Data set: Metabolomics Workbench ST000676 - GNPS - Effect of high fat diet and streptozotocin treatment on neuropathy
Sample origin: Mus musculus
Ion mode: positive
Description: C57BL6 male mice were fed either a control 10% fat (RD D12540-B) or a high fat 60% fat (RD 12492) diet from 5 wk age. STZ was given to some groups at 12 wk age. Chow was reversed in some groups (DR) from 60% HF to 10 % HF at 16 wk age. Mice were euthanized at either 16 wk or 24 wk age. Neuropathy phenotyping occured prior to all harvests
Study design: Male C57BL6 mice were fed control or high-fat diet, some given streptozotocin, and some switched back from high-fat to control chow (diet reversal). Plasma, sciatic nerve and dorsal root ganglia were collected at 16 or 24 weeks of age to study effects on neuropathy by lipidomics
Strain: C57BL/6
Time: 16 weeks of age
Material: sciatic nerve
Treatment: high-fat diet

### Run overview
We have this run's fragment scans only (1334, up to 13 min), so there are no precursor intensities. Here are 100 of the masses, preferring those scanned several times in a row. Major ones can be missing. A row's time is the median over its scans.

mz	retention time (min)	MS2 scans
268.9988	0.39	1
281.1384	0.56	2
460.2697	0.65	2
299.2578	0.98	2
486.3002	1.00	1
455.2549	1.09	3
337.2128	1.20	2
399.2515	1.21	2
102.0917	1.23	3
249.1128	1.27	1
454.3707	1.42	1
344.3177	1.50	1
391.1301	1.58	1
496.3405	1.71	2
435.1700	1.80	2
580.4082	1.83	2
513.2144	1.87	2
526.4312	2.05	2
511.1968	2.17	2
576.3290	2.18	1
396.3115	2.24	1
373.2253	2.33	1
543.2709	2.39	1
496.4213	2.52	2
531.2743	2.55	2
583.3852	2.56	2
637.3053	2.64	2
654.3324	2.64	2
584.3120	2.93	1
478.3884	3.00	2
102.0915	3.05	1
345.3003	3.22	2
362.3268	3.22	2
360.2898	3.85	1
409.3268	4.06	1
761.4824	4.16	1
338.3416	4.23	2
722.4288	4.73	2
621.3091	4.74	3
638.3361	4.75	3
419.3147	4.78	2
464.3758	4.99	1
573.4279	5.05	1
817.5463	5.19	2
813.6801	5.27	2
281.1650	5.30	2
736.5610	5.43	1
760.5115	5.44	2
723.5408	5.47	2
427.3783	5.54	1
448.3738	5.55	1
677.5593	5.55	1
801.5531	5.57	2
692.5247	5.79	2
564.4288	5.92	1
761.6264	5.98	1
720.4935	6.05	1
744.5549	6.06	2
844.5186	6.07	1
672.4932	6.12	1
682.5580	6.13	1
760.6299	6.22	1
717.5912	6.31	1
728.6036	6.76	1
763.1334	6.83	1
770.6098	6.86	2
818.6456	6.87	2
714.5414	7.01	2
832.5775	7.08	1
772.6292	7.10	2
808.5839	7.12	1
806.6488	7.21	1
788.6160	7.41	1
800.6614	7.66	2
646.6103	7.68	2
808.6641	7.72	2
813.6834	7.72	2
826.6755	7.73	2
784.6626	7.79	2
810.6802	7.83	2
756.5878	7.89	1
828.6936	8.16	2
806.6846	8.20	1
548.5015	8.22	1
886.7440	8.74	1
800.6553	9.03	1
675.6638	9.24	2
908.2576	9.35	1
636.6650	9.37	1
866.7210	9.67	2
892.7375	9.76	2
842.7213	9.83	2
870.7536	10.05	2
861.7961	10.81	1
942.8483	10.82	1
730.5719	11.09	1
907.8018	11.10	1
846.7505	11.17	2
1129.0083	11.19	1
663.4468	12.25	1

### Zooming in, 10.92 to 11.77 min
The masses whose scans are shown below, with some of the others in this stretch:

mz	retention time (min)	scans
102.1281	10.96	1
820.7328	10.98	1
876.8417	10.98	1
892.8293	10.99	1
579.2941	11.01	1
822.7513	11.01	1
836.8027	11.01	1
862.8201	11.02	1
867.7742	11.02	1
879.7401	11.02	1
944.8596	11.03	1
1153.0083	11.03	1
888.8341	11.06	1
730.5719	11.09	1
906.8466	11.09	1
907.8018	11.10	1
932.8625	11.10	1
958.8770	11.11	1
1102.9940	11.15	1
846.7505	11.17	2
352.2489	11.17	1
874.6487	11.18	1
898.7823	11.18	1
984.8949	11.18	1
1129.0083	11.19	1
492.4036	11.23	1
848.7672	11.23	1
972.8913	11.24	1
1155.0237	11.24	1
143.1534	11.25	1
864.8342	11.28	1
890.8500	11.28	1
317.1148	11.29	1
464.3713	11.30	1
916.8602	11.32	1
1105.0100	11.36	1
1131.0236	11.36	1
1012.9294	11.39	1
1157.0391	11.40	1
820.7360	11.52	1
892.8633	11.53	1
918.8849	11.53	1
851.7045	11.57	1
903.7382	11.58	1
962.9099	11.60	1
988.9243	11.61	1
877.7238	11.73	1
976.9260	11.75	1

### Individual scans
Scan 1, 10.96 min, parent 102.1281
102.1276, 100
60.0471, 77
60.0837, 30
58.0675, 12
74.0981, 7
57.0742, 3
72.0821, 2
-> Ion formula probably C6H16N+.

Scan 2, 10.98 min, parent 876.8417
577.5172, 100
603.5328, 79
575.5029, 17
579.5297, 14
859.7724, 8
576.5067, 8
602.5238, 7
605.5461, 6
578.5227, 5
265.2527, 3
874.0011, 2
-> Ion formula probably C56H110NO5+. This scan alone may not settle the call.

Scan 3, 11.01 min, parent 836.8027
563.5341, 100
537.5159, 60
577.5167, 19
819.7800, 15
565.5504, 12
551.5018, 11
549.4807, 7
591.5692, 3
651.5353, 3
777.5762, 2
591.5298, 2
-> Composition C53H106NO5+; not identified further. This scan alone may not settle the call.

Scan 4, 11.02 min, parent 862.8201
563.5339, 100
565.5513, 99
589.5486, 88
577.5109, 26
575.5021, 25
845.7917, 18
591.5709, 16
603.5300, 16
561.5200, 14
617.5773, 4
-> Composition C55H108NO5+; not identified further. This scan alone may not settle the call.

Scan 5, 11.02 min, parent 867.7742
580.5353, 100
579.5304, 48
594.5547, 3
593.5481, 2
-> Composition C55H104NaO5+; not identified further. Another ion of the same compound would help confirm this.

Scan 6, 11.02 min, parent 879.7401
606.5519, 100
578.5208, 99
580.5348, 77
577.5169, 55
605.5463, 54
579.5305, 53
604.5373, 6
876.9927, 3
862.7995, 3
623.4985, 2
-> Ion formula probably C57H99O6+. Another ion of the same compound would help confirm this.

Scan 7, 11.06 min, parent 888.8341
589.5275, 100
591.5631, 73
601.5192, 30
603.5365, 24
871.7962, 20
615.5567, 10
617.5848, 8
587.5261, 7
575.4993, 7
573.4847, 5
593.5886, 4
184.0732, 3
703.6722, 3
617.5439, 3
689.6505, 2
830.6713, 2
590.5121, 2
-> Composition C57H110NO5+; not identified further. This scan alone may not settle the call.

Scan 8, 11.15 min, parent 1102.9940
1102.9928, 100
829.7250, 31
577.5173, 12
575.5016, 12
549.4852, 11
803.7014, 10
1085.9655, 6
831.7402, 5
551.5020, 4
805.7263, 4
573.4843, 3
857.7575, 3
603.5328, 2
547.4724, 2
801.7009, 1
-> Ion formula probably C69H132NO8+. (p = 0.67).
Annotated peaks:
  m/z 1102.9928 C69H132NO8+ (precursor)
  m/z 1085.9655 C69H129O8+ loss of NH3
  m/z 857.7575 C55H101O6+
  m/z 831.7402 C53H99O6+
  m/z 829.7250 C53H97O6+
  m/z 805.7263 C51H97O6+
  m/z 803.7014 C50H93NO6+•

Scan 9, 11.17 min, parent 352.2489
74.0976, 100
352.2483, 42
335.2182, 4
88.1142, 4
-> Ion formula probably C20H34NO4+. This scan alone may not settle the call.

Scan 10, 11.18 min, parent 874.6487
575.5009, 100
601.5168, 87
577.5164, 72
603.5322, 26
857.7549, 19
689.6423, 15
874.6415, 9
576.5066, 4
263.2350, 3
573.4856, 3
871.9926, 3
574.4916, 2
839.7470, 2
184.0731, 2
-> Ion formula probably C48H93NO10P+. (p = 0.69).
Annotated peaks:
  m/z 689.6423 C45H85O4+
  m/z 603.5322 C39H71O4+
  m/z 601.5168 C39H69O4+
  m/z 577.5164 C37H69O4+
  m/z 575.5009 C37H67O4+

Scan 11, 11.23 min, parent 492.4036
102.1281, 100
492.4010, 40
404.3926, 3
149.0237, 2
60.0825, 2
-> Ion formula probably C30H54NO4+. (p = 0.74).
Annotated peaks:
  m/z 492.4010 C30H54NO4+ (precursor)
  m/z 102.1281 C6H16N+

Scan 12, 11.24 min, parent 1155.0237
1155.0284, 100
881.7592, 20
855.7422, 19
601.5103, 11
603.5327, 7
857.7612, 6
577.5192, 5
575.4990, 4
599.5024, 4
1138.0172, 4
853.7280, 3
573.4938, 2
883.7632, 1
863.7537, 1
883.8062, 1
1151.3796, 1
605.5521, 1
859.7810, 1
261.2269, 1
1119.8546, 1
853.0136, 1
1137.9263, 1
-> Likely formula C73H132O8 ([M+NH4]+, ion C73H136NO8+). (p = 0.98). Class: Glycerolipids.
Annotated peaks:
  m/z 1155.0284 C73H136NO8+ (precursor)
  m/z 1138.0172 C73H135NO7+•
  m/z 883.8062 C58H107O5+
  m/z 881.7592 C57H101O6+
  m/z 857.7612 C55H101O6+
  m/z 855.7422 C55H99O6+
  m/z 853.7280 C55H97O6+
Chance of each structure for C73H132O8 [M+NH4]+:
  CCCCCC=CCC=CCCCCCCCC(=O)OCC(COC(=O)CCCCCCCC=CCC=CCCCCC)OC(=O)CCCCCCCC(CCCCCCCCC)OC(=O)CCCCCCCCCCCCCCC, p=0.22
  CCCCCC=CCC=CCCCCCCCC(=O)OCC(COC(=O)CCCCCCCC=CCC=CCCCCC)OC(=O)CCCCCC(CCCCCCCCCCC)OC(=O)CCCCCCCCCCCCCCC, p=0.18
  CCCCCC=CCC=CCCCCCCCC(=O)OCC(COC(=O)CCCCCCCC=CCC=CCCCCC)OC(=O)CCCC(CCCCCCCCCCCCC)OC(=O)CCCCCCCCCCCCCCC, p=0.13
  something else, p=0.47

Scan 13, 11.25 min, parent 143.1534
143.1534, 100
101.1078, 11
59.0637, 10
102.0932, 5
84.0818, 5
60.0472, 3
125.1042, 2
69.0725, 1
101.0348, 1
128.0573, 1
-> Likely formula C8H18N2 ([M+H]+, ion C8H19N2+).

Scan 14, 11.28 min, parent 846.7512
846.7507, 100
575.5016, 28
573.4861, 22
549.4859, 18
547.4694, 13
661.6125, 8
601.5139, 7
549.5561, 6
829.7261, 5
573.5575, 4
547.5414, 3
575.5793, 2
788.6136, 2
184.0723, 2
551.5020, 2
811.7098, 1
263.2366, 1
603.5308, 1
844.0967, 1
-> Lipid: TG 50:3 (C53H96O6, [M+NH4]+).
Annotated peaks:
  m/z 846.7507 C53H100NO6+ (precursor)
  m/z 829.7261 C53H97O6+ loss of NH3
  m/z 661.6125 C43H81O4+
  m/z 575.5793 C39H75O2+
  m/z 575.5016 C37H67O4+
  m/z 573.5575 C39H73O2+
  m/z 573.4861 C37H65O4+
  m/z 551.5020 C35H67O4+
  m/z 549.5561 C37H73O2+
  m/z 549.4859 C35H65O4+
  m/z 547.5414 C37H71O2+
  m/z 547.4694 C35H63O4+

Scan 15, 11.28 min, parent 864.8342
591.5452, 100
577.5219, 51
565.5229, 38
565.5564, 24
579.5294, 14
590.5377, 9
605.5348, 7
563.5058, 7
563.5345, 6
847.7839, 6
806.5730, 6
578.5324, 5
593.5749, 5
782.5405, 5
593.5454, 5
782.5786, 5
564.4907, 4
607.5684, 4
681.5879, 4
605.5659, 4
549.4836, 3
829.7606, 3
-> Ion formula probably C55H110NO5+. This scan alone may not settle the call.

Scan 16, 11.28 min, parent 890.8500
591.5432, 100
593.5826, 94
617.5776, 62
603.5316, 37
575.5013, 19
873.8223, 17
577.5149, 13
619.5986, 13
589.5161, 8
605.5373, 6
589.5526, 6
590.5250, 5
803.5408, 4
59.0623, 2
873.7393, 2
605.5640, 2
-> Ion formula probably C57H112NO5+. (p = 0.56).
Annotated peaks:
  m/z 873.8223 C57H109O5+ loss of NH3
  m/z 619.5986 C41H79O3+
  m/z 617.5776 C40H75NO3+•
  m/z 593.5826 C39H77O3+
  m/z 589.5526 C39H73O3+
  m/z 577.5149 C37H69O4+

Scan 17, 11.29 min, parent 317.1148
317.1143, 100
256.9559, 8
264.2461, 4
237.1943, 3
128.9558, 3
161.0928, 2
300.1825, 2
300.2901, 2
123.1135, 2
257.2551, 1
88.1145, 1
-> Ion formula probably C16H22KO4+. Another ion of the same compound would help confirm this.

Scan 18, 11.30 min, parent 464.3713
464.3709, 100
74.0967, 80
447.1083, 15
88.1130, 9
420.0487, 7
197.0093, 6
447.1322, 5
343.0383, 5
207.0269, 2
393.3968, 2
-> Ion formula probably C28H50NO4+. This scan alone may not settle the call. (p = 0.76).
Annotated peaks:
  m/z 464.3709 C28H50NO4+ (precursor)
  m/z 88.1130 C5H14N+
  m/z 74.0967 C4H12N+

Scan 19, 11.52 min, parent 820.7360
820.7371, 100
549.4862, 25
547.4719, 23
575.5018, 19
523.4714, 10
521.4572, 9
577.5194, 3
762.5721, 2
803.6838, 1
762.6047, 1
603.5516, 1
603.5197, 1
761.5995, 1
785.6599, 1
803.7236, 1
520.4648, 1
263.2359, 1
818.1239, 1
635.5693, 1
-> Level 3: TG 48:2 | C51H94O6 | [M+NH4]+.
Annotated peaks:
  m/z 820.7371 C51H98NO6+ (precursor)
  m/z 603.5516 C36H75O6+
  m/z 577.5194 C37H69O4+
  m/z 575.5018 C37H67O4+
  m/z 549.4862 C35H65O4+
  m/z 547.4719 C35H63O4+
  m/z 523.4714 C33H63O4+
  m/z 521.4572 C33H61O4+

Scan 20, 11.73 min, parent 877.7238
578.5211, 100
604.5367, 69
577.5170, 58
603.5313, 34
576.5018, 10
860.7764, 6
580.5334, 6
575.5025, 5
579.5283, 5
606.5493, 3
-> Ion formula probably C55H98NaO6+.
Annotated peaks:
  m/z 579.5283 C35H72NaO4+

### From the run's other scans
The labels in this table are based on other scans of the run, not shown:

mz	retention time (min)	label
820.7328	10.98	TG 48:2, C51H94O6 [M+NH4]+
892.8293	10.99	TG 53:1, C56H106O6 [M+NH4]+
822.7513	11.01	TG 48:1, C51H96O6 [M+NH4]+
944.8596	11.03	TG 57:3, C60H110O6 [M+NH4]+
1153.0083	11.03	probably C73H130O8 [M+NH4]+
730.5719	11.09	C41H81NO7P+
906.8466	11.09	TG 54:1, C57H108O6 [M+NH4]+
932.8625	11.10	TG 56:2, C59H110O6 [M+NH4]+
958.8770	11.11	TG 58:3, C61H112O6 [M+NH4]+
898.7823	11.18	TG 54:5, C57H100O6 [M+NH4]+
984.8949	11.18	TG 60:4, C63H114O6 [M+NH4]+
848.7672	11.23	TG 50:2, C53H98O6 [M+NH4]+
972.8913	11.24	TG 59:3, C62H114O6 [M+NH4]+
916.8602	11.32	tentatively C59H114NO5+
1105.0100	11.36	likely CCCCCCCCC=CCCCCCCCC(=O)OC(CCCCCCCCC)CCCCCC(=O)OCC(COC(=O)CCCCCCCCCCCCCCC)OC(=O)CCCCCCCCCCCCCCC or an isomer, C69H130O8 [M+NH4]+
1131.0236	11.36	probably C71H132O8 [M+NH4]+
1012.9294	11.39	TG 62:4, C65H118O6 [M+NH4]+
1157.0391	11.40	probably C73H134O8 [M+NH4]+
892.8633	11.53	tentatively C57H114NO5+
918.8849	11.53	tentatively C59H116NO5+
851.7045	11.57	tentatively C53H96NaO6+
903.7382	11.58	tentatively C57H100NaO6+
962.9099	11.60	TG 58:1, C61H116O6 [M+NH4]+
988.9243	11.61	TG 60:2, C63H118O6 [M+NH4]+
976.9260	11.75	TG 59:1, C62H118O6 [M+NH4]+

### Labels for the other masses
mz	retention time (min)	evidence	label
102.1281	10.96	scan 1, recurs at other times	tentatively C6H16N+ (perhaps background, or a peak's tail)
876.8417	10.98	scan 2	tentatively C56H110NO5+
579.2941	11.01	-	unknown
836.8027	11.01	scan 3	probably C53H106NO5+
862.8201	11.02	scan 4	probably C55H108NO5+
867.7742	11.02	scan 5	probably C55H104NaO5+
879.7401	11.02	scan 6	tentatively C57H99O6+
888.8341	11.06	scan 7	probably C57H110NO5+
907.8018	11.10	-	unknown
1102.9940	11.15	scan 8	tentatively C69H132NO8+
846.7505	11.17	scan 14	TG 50:3, C53H96O6 [M+NH4]+
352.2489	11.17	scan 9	tentatively C20H34NO4+
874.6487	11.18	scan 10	tentatively C48H93NO10P+
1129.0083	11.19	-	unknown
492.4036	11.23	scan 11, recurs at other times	tentatively C30H54NO4+ (perhaps background, or a peak's tail)
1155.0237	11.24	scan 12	probably C73H132O8 [M+NH4]+
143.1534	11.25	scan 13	probably C8H18N2 [M+H]+
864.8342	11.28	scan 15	tentatively C55H110NO5+
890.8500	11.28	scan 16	tentatively C57H112NO5+
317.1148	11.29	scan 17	tentatively C16H22KO4+
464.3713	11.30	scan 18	tentatively C28H50NO4+
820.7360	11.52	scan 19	TG 48:2, C51H94O6 [M+NH4]+
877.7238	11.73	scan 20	tentatively C55H98NaO6+